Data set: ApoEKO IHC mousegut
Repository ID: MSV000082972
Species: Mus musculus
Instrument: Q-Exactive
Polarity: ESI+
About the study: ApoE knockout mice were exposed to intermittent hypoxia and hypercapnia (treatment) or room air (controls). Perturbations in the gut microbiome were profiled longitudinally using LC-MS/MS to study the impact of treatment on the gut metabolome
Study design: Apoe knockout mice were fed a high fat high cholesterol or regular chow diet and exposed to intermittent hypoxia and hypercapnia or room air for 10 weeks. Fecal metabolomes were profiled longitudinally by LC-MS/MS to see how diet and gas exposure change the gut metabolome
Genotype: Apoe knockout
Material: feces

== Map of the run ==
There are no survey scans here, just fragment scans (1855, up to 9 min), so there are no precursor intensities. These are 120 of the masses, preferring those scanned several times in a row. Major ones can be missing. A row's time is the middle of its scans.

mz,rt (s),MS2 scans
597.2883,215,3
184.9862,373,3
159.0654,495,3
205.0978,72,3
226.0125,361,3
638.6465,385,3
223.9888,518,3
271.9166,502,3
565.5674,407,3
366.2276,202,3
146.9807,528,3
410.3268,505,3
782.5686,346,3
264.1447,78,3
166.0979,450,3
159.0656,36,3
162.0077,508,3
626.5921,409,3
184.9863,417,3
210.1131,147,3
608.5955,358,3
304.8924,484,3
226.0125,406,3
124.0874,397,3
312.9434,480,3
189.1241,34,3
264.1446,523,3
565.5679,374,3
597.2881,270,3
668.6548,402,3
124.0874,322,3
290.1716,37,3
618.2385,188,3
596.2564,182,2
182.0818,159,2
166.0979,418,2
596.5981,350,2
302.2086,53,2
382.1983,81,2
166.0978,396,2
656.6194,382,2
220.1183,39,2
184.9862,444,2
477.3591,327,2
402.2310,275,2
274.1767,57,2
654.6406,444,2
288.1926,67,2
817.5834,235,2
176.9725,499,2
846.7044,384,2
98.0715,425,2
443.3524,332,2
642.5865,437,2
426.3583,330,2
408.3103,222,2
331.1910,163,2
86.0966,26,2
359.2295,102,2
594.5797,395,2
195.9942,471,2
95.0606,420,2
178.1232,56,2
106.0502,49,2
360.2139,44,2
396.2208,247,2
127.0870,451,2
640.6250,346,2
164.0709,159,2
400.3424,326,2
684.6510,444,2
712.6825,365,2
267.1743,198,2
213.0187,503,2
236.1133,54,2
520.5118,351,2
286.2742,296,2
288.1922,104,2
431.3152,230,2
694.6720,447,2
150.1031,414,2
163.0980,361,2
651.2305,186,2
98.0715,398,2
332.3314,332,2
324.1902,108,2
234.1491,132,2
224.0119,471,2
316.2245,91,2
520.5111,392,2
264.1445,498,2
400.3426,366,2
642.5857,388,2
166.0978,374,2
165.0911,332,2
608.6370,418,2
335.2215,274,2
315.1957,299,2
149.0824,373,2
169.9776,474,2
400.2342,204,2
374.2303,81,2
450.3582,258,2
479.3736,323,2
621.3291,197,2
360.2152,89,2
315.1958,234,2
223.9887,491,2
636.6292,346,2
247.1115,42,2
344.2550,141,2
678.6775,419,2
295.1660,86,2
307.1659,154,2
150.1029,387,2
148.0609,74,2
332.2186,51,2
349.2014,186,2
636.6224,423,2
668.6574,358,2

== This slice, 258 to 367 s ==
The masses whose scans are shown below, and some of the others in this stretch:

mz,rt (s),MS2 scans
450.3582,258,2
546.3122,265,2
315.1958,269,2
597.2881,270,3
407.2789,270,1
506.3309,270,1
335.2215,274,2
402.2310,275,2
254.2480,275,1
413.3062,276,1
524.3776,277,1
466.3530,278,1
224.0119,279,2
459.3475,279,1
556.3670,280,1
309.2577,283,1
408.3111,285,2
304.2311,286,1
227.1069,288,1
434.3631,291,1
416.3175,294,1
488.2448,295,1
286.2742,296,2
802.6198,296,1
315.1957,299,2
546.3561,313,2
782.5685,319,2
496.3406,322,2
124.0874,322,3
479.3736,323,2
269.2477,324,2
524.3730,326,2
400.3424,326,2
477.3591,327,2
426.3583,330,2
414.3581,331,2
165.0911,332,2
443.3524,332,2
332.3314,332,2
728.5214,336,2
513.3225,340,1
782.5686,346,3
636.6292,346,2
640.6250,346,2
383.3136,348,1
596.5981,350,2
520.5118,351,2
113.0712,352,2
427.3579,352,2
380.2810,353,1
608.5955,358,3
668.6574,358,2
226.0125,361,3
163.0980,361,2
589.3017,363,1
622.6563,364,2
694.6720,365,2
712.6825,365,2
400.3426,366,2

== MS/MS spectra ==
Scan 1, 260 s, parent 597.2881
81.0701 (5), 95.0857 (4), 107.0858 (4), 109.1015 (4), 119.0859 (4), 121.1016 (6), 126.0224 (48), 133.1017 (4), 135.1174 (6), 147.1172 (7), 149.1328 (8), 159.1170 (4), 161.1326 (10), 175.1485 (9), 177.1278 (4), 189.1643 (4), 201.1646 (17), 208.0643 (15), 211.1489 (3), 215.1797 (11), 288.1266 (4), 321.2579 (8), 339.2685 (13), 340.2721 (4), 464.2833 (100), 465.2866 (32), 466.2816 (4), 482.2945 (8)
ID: [M+NH4]+ of C26H45NO9S2: Taurochenodeoxycholic acid 3-sulfate, CC(CCC(=O)NCCS(=O)(=O)O)C1CCC2C3C(O)CC4CC(OS(=O)(=O)O)CCC4(C)C3CCC12C, or an isomer much like it. Estimated probability 0.91. Class: Steroids and steroid derivatives.
Structure candidates for C26H45NO9S2 [M+NH4]+, most likely first:
Taurochenodeoxycholic acid 3-sulfate, CC(CCC(=O)NCCS(=O)(=O)O)C1CCC2C3C(O)CC4CC(OS(=O)(=O)O)CCC4(C)C3CCC12C (0.38)
Taurochenodeoxycholic acid 7-sulfate, CC(CCC(=O)NCCS(=O)(=O)O)C1CCC2C3C(OS(=O)(=O)O)CC4CC(O)CCC4(C)C3CCC12C (0.12)
taurodeoxycholic acid 3-sulfate, CC(CCC(=O)NCCS(=O)(=O)O)C1CCC2C3CCC4CC(OS(=O)(=O)O)CCC4(C)C3CC(O)C12C (0.09)
other (0.41)
Peak formulas, by exact mass:
339.2685 C24H35O+
215.1797 C16H23+
208.0643 C7H14NO4S+
201.1646 C15H21+
175.1485 C13H19+
161.1326 C12H17+
159.1170 C12H15+
149.1328 C11H17+
147.1172 C11H15+
135.1174 C10H15+
133.1017 C10H13+
126.0224 C2H8NO3S+
121.1016 C9H13+
107.0858 C8H11+
81.0701 C6H9+

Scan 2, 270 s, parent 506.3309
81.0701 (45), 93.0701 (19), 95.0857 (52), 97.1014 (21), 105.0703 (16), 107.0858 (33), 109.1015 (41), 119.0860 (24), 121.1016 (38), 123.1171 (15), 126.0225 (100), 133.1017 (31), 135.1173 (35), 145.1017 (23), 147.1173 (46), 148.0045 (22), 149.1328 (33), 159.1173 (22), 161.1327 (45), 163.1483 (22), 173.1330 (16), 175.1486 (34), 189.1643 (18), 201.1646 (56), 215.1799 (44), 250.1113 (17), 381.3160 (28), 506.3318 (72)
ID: Composition C29H48NO4S+; not identified further. Estimated probability 0.98.
Peak formulas, by exact mass:
506.3318 C29H48NO4S+ precursor
381.3160 C27H41O+
250.1113 C10H20NO4S+
215.1799 C16H23+
201.1646 C15H21+
189.1643 C14H21+
175.1486 C13H19+
173.1330 C13H17+
163.1483 C12H19+
161.1327 C12H17+
159.1173 C12H15+
149.1328 C11H17+
147.1173 C11H15+
145.1017 C11H13+
135.1173 C10H15+
133.1017 C10H13+
126.0225 C2H8NO3S+
123.1171 C9H15+
121.1016 C9H13+
119.0860 C9H11+
109.1015 C8H13+
107.0858 C8H11+
105.0703 C8H9+
97.1014 C7H13+
95.0857 C7H11+
93.0701 C7H9+
81.0701 C6H9+

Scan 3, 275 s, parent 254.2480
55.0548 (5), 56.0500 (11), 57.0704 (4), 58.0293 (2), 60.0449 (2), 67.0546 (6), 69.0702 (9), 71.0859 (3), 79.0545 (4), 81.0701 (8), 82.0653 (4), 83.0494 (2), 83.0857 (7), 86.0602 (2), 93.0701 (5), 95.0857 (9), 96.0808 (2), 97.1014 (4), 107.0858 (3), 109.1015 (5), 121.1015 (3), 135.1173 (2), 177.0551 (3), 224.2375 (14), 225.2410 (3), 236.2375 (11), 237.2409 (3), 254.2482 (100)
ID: Composition C16H32NO+; not identified further. Estimated probability 1.00.
Peak formulas, by exact mass:
254.2482 C16H32NO+ precursor
236.2375 C16H30N+
224.2375 C15H30N+
135.1173 C10H15+
121.1015 C9H13+
109.1015 C8H13+
107.0858 C8H11+
97.1014 C7H13+
96.0808 C6H10N+
95.0857 C7H11+
93.0701 C7H9+
86.0602 C4H8NO+
83.0857 C6H11+
83.0494 C5H7O+
82.0653 C5H8N+
81.0701 C6H9+
79.0545 C6H7+
71.0859 C5H11+
69.0702 C5H9+
67.0546 C5H7+
60.0449 C2H6NO+
58.0293 C2H4NO+
57.0704 C4H9+
56.0500 C3H6N+
55.0548 C4H7+

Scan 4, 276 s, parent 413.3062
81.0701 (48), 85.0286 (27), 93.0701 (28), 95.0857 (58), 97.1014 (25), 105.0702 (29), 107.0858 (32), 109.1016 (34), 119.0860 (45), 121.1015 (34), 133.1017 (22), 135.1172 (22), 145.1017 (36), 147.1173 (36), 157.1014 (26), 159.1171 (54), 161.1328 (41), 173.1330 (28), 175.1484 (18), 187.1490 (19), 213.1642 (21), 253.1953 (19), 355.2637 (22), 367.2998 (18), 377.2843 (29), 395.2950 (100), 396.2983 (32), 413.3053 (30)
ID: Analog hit: 9-acetyl-17-hydroxy-10,14-dimethyl-20-oxahexacyclo[11.9.0.0<2,10>.0<4,9>.0<14, 19>.0<19,21>]docosane | CC(=O)C12CCCCC1CC1C3CC4OC45CC(O)CCC5(C)C3CCC12C | [M+H-H2O]+ | delta +44.0262 | +C2H4O. That gives C27H41O3+. The link is tentative.
Peak formulas, by exact mass:
413.3053 C27H41O3+ precursor
395.2950 C27H39O2+
377.2843 C27H37O+
213.1642 C16H21+
187.1490 C14H19+
175.1484 C13H19+
173.1330 C13H17+
161.1328 C12H17+
159.1171 C12H15+
157.1014 C12H13+
147.1173 C11H15+
145.1017 C11H13+
135.1172 C10H15+
133.1017 C10H13+
121.1015 C9H13+
119.0860 C9H11+
109.1016 C8H13+
107.0858 C8H11+
105.0702 C8H9+
95.0857 C7H11+
93.0701 C7H9+
81.0701 C6H9+

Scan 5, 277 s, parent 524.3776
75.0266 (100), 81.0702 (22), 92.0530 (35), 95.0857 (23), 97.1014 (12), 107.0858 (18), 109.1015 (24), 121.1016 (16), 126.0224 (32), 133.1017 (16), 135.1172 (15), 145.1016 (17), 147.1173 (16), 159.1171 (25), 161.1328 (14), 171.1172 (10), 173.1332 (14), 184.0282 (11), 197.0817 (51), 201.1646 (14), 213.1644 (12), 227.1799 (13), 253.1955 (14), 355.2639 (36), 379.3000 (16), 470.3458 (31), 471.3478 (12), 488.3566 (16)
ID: Formula only (level 4): C30H53NO4S, [M+H]+.
Peak formulas, by exact mass:
488.3566 C30H50NO2S+
470.3458 C30H48NOS+
379.3000 C27H39O+
253.1955 C19H25+
227.1799 C17H23+
213.1644 C16H21+
201.1646 C15H21+
197.0817 C10H13O4+
173.1332 C13H17+
171.1172 C13H15+
161.1328 C12H17+
159.1171 C12H15+
147.1173 C11H15+
145.1016 C11H13+
135.1172 C10H15+
133.1017 C10H13+
126.0224 C2H8NO3S+
121.1016 C9H13+
109.1015 C8H13+
107.0858 C8H11+
97.1014 C7H13+
95.0857 C7H11+
92.0530 C3H10NS+
81.0702 C6H9+
75.0266 C3H7S+

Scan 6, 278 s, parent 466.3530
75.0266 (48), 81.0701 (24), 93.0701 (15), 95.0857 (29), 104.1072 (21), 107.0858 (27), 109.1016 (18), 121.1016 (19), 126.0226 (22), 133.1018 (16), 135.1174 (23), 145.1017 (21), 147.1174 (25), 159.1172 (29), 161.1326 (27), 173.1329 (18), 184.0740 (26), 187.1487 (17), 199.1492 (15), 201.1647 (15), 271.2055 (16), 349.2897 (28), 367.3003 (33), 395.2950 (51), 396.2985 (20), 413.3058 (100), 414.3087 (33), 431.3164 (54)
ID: Composition C27H48NO5+; not identified further. Estimated probability 1.00. Class: Steroids and steroid derivatives.
Peak formulas, by exact mass:
431.3164 C27H43O4+
413.3058 C27H41O3+
395.2950 C27H39O2+
367.3003 C26H39O+
349.2897 C26H37+
201.1647 C15H21+
199.1492 C15H19+
187.1487 C14H19+
173.1329 C13H17+
161.1326 C12H17+
159.1172 C12H15+
147.1174 C11H15+
145.1017 C11H13+
135.1174 C10H15+
133.1018 C10H13+
121.1016 C9H13+
109.1016 C8H13+
107.0858 C8H11+
95.0857 C7H11+
93.0701 C7H9+
81.0701 C6H9+

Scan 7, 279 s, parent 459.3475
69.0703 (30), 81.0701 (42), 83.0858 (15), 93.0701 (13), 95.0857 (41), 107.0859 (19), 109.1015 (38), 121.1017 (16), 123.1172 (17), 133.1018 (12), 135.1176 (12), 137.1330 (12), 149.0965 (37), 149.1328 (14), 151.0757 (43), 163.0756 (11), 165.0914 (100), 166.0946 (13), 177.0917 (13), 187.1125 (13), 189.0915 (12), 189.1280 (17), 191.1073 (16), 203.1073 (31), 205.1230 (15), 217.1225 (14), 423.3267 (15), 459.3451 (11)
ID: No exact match. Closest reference: Ergosterol peroxide, CC(C)C(C)C=CC(C)C1CCC2C1(C)CCC1C23C=CC2(CC(O)CCC12C)OO3 ([M+H]+ 429.3363), shifted by +30.0106 (+CH2O). That gives C29H46O4 ([M+H]+). The formula is firmer than the structure.
Peak formulas, by exact mass:
459.3451 C29H47O4+ precursor
423.3267 C29H43O2+
217.1225 C14H17O2+
205.1230 C13H17O2+
203.1073 C13H15O2+
191.1073 C12H15O2+
189.1280 C13H17O+
187.1125 C13H15O+
165.0914 C10H13O2+
151.0757 C9H11O2+
149.1328 C11H17+
149.0965 C10H13O+
137.1330 C10H17+
135.1176 C10H15+
133.1018 C10H13+
123.1172 C9H15+
121.1017 C9H13+
109.1015 C8H13+
107.0859 C8H11+
95.0857 C7H11+
93.0701 C7H9+
83.0858 C6H11+
81.0701 C6H9+
69.0703 C5H9+

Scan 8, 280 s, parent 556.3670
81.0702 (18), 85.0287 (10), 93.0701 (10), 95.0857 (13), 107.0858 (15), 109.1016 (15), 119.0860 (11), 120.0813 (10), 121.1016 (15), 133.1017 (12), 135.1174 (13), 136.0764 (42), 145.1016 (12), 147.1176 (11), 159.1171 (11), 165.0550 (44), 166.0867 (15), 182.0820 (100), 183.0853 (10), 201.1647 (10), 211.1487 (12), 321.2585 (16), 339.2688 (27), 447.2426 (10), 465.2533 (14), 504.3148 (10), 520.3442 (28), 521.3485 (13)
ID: [M+H]+ of C33H49NO6: Tyr-DCA, CC(CCC(=O)NC(Cc1ccc(O)cc1)C(=O)O)C1CCC2C3CCC4CC(O)CCC4(C)C3CC(O)C12C, or an isomer much like it. Estimated probability 0.95. Class: Steroids and steroid derivatives.
Structure candidates for C33H49NO6 [M+H]+, most likely first:
Tyr-DCA, CC(CCC(=O)NC(Cc1ccc(O)cc1)C(=O)O)C1CCC2C3CCC4CC(O)CCC4(C)C3CC(O)C12C (0.43)
Tyr-CDCA, CC(CCC(=O)NC(Cc1ccc(O)cc1)C(=O)O)C1CCC2C3C(O)CC4CC(O)CCC4(C)C3CCC12C (0.08)
other (0.49)
Peak formulas, by exact mass:
520.3442 C33H46NO4+
339.2688 C24H35O+
321.2585 C24H33+
211.1487 C16H19+
201.1647 C15H21+
182.0820 C9H12NO3+
166.0867 C9H12NO2+
165.0550 C9H9O3+
159.1171 C12H15+
147.1176 C11H15+
145.1016 C11H13+
136.0764 C8H10NO+
135.1174 C10H15+
133.1017 C10H13+
121.1016 C9H13+
120.0813 C8H10N+
119.0860 C9H11+
109.1016 C8H13+
107.0858 C8H11+
95.0857 C7H11+
93.0701 C7H9+
85.0287 C4H5O2+
81.0702 C6H9+

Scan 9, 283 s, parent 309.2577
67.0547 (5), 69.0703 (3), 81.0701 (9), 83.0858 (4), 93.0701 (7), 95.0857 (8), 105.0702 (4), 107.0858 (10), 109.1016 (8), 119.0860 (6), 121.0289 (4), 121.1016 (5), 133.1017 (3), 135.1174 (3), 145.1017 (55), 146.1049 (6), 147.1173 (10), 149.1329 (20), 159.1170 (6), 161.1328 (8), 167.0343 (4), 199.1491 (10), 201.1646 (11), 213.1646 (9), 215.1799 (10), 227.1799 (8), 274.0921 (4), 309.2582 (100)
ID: Composition C23H33+; not identified further. Possibly formed in the source. Estimated probability 0.98.
Peak formulas, by exact mass:
309.2582 C23H33+ precursor
227.1799 C17H23+
215.1799 C16H23+
213.1646 C16H21+
201.1646 C15H21+
199.1491 C15H19+
161.1328 C12H17+
159.1170 C12H15+
149.1329 C11H17+
147.1173 C11H15+
145.1017 C11H13+
135.1174 C10H15+
133.1017 C10H13+
121.1016 C9H13+
119.0860 C9H11+
109.1016 C8H13+
107.0858 C8H11+
105.0702 C8H9+
95.0857 C7H11+
93.0701 C7H9+
83.0858 C6H11+
81.0701 C6H9+
69.0703 C5H9+
67.0547 C5H7+

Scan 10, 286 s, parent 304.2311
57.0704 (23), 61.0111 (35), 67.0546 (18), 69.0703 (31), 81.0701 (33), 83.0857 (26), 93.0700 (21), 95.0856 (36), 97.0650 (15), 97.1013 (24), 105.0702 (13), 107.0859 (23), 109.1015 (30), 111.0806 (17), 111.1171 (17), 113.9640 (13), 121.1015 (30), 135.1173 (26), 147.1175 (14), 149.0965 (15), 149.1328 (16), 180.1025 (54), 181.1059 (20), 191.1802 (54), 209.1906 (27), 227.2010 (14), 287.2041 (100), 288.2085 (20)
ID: Composition C16H34NO2S+; not identified further. Estimated probability 0.92.
Peak formulas, by exact mass:
287.2041 C16H31O2S+
227.2010 C14H27O2+
209.1906 C14H25O+
191.1802 C14H23+
149.1328 C11H17+
149.0965 C10H13O+
147.1175 C11H15+
135.1173 C10H15+
121.1015 C9H13+
111.1171 C8H15+
111.0806 C7H11O+
109.1015 C8H13+
107.0859 C8H11+
105.0702 C8H9+
97.1013 C7H13+
97.0650 C6H9O+
95.0856 C7H11+
93.0700 C7H9+
83.0857 C6H11+
81.0701 C6H9+
69.0703 C5H9+
67.0546 C5H7+
61.0111 C2H5S+
57.0704 C4H9+

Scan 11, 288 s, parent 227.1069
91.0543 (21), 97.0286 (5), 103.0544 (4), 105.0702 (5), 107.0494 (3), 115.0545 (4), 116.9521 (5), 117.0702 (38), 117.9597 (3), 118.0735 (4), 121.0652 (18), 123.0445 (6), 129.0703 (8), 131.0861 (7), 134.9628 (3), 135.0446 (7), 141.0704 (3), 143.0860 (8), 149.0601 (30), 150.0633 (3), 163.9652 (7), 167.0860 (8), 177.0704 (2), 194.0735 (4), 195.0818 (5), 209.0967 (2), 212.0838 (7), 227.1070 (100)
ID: Composition C15H15O2+; not identified further. Estimated probability 1.00.
Peak formulas, by exact mass:
227.1070 C15H15O2+ precursor
212.0838 C14H12O2+•
209.0967 C15H13O+
195.0818 C14H11O+
177.0704 C14H9+
167.0860 C13H11+
149.0601 C9H9O2+
143.0860 C11H11+
141.0704 C11H9+
135.0446 C8H7O2+
131.0861 C10H11+
129.0703 C10H9+
123.0445 C7H7O2+
121.0652 C8H9O+
117.0702 C9H9+
115.0545 C9H7+
107.0494 C7H7O+
105.0702 C8H9+
103.0544 C8H7+
97.0286 C5H5O2+
91.0543 C7H7+

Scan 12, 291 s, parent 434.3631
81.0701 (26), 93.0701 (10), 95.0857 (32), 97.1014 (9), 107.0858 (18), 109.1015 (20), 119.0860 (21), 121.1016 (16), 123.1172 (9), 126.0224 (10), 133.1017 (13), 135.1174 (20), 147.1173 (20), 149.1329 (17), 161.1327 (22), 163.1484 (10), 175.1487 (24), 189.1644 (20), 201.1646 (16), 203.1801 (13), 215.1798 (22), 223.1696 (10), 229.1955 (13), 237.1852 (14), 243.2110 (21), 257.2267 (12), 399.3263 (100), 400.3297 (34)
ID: Composition C27H48NO3+; not identified further. Estimated probability 1.00.
Peak formulas, by exact mass:
399.3263 C27H43O2+
257.2267 C19H29+
243.2110 C18H27+
237.1852 C15H25O2+
229.1955 C17H25+
223.1696 C14H23O2+
215.1798 C16H23+
203.1801 C15H23+
201.1646 C15H21+
189.1644 C14H21+
175.1487 C13H19+
163.1484 C12H19+
161.1327 C12H17+
149.1329 C11H17+
147.1173 C11H15+
135.1174 C10H15+
133.1017 C10H13+
123.1172 C9H15+
121.1016 C9H13+
119.0860 C9H11+
109.1015 C8H13+
107.0858 C8H11+
97.1014 C7H13+
95.0857 C7H11+
93.0701 C7H9+
81.0701 C6H9+

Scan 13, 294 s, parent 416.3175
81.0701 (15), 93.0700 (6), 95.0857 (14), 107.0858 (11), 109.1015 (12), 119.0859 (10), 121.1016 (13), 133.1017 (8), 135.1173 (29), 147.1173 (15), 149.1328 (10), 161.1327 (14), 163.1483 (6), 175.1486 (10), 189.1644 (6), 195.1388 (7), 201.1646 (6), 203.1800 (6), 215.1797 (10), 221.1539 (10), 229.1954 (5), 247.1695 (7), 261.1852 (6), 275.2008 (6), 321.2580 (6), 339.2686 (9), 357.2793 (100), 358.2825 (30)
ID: Composition C26H42NO3+; not identified further. Estimated probability 0.96.
Peak formulas, by exact mass:
357.2793 C24H37O2+
339.2686 C24H35O+
321.2580 C24H33+
275.2008 C18H27O2+
261.1852 C17H25O2+
247.1695 C16H23O2+
229.1954 C17H25+
221.1539 C14H21O2+
215.1797 C16H23+
203.1800 C15H23+
201.1646 C15H21+
195.1388 C12H19O2+
189.1644 C14H21+
175.1486 C13H19+
163.1483 C12H19+
161.1327 C12H17+
149.1328 C11H17+
147.1173 C11H15+
135.1173 C10H15+
133.1017 C10H13+
121.1016 C9H13+
119.0859 C9H11+
109.1015 C8H13+
107.0858 C8H11+
95.0857 C7H11+
93.0700 C7H9+
81.0701 C6H9+

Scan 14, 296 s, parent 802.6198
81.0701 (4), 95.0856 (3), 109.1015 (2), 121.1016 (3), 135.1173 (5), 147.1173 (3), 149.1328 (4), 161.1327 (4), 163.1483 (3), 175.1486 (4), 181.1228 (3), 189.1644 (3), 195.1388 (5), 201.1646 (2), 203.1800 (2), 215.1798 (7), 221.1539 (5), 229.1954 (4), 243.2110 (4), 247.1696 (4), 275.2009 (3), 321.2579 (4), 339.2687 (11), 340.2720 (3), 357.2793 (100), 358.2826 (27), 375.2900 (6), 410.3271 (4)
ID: Composition C48H84NO8+; not identified further. Another ion of the same compound would help confirm this. Estimated probability 0.98.
Peak formulas, by exact mass:
375.2900 C24H39O3+
357.2793 C24H37O2+
339.2687 C24H35O+
321.2579 C24H33+
243.2110 C18H27+
221.1539 C14H21O2+
215.1798 C16H23+
195.1388 C12H19O2+
175.1486 C13H19+
161.1327 C12H17+
135.1173 C10H15+

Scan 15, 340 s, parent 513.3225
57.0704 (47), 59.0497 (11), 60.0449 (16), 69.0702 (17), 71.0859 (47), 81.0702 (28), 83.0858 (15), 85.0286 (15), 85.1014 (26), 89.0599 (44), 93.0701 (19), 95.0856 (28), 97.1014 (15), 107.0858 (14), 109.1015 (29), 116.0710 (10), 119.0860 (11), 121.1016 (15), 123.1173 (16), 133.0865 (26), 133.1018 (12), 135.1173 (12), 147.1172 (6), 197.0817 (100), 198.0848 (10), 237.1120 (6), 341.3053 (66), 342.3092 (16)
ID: Fragments with one fitting formula: 147.1172 C11H15+, 135.1173 C10H15+, 133.1018 C10H13+, 133.0865 C6H13O3+, 123.1173 C9H15+, 121.1016 C9H13+, 119.0860 C9H11+, 116.0710 C5H10NO2+, 109.1015 C8H13+, 107.0858 C8H11+, 97.1014 C7H13+, 95.0856 C7H11+, 93.0701 C7H9+, 89.0599 C4H9O2+, 85.1014 C6H13+, 85.0286 C4H5O2+, 83.0858 C6H11+, 81.0702 C6H9+, 71.0859 C5H11+, 69.0702 C5H9+, 60.0449 C2H6NO+, 59.0497 C3H7O+, 57.0704 C4H9+. No confident formula. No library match.

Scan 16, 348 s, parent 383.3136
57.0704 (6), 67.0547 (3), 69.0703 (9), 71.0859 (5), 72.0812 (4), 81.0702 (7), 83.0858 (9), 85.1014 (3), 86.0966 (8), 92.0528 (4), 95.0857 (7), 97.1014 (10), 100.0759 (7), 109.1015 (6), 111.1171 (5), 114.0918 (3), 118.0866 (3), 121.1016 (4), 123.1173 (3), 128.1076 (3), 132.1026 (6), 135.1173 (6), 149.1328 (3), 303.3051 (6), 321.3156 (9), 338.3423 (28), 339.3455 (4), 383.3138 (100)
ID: Fragments with one fitting formula: 149.1328 C11H17+, 135.1173 C10H15+, 132.1026 C6H14NO2+, 128.1076 C7H14NO+, 123.1173 C9H15+, 121.1016 C9H13+, 118.0866 C5H12NO2+, 114.0918 C6H12NO+, 111.1171 C8H15+, 109.1015 C8H13+, 100.0759 C5H10NO+, 97.1014 C7H13+, 95.0857 C7H11+, 86.0966 C5H12N+, 85.1014 C6H13+, 83.0858 C6H11+, 81.0702 C6H9+, 72.0812 C4H10N+, 71.0859 C5H11+, 69.0703 C5H9+, 67.0547 C5H7+, 57.0704 C4H9+. No confident formula. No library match.

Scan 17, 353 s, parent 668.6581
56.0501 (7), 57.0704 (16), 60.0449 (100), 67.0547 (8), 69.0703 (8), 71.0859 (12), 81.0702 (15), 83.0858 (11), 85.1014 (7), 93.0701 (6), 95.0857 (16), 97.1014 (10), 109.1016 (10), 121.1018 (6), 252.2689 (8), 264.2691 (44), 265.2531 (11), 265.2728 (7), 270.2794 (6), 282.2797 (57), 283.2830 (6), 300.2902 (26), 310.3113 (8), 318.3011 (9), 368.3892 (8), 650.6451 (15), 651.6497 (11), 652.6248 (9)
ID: Likely the lipid Cer 42:0;O3 (C42H85NO4, [M+H]+). Estimated probability 0.73.
Peak formulas, by exact mass:
652.6248 C41H82NO4+
650.6451 C42H84NO3+
368.3892 C24H50NO+
318.3011 C18H40NO3+
310.3113 C20H40NO+
300.2902 C18H38NO2+
282.2797 C18H36NO+
270.2794 C17H36NO+
265.2531 C18H33O+
264.2691 C18H34N+
252.2689 C17H34N+
121.1018 C9H13+
109.1016 C8H13+
97.1014 C7H13+
95.0857 C7H11+
93.0701 C7H9+
85.1014 C6H13+
83.0858 C6H11+
81.0702 C6H9+
71.0859 C5H11+
69.0703 C5H9+
67.0547 C5H7+
60.0449 C2H6NO+
57.0704 C4H9+
56.0501 C3H6N+

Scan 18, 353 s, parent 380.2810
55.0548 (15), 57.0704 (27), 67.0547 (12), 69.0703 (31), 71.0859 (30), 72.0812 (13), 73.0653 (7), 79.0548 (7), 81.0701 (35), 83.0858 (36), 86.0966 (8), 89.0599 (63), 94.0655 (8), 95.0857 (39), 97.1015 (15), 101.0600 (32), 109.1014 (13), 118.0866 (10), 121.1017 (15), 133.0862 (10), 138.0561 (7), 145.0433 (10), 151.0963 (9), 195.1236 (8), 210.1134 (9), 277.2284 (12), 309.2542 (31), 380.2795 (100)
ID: Ion formula probably C22H38NO4+. Estimated probability 0.59.
Peak formulas, by exact mass:
380.2795 C22H38NO4+ precursor
210.1134 C11H16NO3+
151.0963 C6H15O4+
138.0561 C7H8NO2+
121.1017 C9H13+
118.0866 C5H12NO2+
109.1014 C8H13+
101.0600 C5H9O2+
97.1015 C7H13+
95.0857 C7H11+
94.0655 C6H8N+
86.0966 C5H12N+
83.0858 C6H11+
81.0701 C6H9+
79.0548 C6H7+
73.0653 C4H9O+
72.0812 C4H10N+
71.0859 C5H11+
69.0703 C5H9+
67.0547 C5H7+
57.0704 C4H9+
55.0548 C4H7+

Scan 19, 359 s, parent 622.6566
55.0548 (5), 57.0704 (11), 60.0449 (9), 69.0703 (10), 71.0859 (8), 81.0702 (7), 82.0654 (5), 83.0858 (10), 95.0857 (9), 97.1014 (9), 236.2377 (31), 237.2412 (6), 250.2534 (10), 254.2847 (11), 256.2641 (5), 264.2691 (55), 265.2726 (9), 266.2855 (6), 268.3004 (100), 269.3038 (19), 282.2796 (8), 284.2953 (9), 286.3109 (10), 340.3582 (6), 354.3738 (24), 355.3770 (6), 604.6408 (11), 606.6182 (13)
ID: Fragments with one fitting formula: 97.1014 C7H13+, 95.0857 C7H11+, 83.0858 C6H11+, 82.0654 C5H8N+, 81.0702 C6H9+, 71.0859 C5H11+, 69.0703 C5H9+, 60.0449 C2H6NO+, 57.0704 C4H9+, 55.0548 C4H7+. No confident formula. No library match.

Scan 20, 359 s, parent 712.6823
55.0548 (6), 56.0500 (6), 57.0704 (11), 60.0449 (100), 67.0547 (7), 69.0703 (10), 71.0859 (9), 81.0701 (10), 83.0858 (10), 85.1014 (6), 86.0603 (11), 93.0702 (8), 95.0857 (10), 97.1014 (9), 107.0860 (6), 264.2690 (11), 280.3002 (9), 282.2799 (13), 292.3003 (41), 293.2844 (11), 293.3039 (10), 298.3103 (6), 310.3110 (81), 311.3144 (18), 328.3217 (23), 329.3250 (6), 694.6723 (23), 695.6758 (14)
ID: C44H90NO5+; most likely C44H89NO5 as [M+H]+. No structure assigned. Estimated probability 0.97. Class: Sphingolipids.
Peak formulas, by exact mass:
694.6723 C44H88NO4+
328.3217 C20H42NO2+
310.3110 C20H40NO+
298.3103 C19H40NO+
293.2844 C20H37O+
292.3003 C20H38N+
282.2799 C18H36NO+
280.3002 C19H38N+
264.2690 C18H34N+
107.0860 C8H11+
97.1014 C7H13+
95.0857 C7H11+
93.0702 C7H9+
86.0603 C4H8NO+
85.1014 C6H13+
83.0858 C6H11+
81.0701 C6H9+
71.0859 C5H11+
69.0703 C5H9+
67.0547 C5H7+
60.0449 C2H6NO+
57.0704 C4H9+
56.0500 C3H6N+
55.0548 C4H7+

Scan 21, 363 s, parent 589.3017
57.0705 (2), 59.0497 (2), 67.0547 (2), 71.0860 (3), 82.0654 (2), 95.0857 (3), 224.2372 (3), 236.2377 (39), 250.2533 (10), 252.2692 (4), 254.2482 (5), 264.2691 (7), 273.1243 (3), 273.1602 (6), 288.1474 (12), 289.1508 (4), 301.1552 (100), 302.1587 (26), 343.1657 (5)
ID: Ion formula probably C33H41N4O6+. Estimated probability 0.54.
Peak formulas, by exact mass:
343.1657 C19H23N2O4+
301.1552 C17H21N2O3+
288.1474 C16H20N2O3+•
273.1602 C16H21N2O2+
254.2482 C16H32NO+
250.2533 C17H32N+
236.2377 C16H30N+

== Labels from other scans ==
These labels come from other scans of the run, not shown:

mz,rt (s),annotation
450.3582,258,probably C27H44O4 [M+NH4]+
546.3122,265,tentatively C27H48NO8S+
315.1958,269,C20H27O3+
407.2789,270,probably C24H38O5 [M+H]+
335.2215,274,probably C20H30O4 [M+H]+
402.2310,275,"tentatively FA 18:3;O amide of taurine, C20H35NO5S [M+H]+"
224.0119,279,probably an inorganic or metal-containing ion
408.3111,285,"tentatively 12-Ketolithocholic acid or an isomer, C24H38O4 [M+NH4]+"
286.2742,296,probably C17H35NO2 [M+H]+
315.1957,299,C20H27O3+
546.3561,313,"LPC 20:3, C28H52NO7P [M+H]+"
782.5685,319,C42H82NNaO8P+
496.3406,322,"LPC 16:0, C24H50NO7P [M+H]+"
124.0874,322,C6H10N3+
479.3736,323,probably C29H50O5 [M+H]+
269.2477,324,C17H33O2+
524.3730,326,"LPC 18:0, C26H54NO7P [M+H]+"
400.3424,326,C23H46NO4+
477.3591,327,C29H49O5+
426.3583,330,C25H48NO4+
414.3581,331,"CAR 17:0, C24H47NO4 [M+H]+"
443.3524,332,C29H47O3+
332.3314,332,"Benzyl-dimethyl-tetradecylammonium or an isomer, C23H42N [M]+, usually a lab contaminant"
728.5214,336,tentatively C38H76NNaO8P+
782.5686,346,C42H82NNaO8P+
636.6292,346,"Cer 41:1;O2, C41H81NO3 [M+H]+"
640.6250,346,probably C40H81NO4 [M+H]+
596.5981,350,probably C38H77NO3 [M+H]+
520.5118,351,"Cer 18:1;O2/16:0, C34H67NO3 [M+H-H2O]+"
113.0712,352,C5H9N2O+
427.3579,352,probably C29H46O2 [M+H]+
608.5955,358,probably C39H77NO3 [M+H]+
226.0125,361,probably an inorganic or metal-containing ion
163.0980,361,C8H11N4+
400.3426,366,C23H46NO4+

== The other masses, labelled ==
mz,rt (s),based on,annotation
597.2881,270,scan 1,"Taurochenodeoxycholic acid 3-sulfate or an isomer, C26H45NO9S2 [M+NH4]+"
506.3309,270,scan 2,C29H48NO4S+
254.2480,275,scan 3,C16H32NO+
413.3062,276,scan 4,C27H41O3+
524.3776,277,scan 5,probably C30H53NO4S [M+H]+
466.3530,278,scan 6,C27H48NO5+
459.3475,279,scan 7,probably C29H46O4 [M+H]+
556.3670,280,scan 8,"Tyr-DCA or an isomer, C33H49NO6 [M+H]+"
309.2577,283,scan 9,probably C23H33+
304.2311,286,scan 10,C16H34NO2S+
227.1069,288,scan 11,C15H15O2+
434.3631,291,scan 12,C27H48NO3+
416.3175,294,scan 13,C26H42NO3+
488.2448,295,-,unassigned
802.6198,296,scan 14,probably C48H84NO8+
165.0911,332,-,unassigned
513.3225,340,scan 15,unassigned
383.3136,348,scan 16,unassigned
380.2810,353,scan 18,tentatively C22H38NO4+
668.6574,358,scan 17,"likely Cer 42:0;O3, C42H85NO4 [M+H]+"
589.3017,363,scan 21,tentatively C33H41N4O6+
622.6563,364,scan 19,unassigned
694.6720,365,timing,probably [M+H-H2O]+ of the molecule that gives 712.6825 (C44H89NO5)
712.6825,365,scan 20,probably C44H89NO5 [M+H]+

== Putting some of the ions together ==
- At 365 s, 2 masses probably come from one molecule, C44H89NO5: 712.6825 [M+H]+ and 694.6720 [M+H-H2O]+.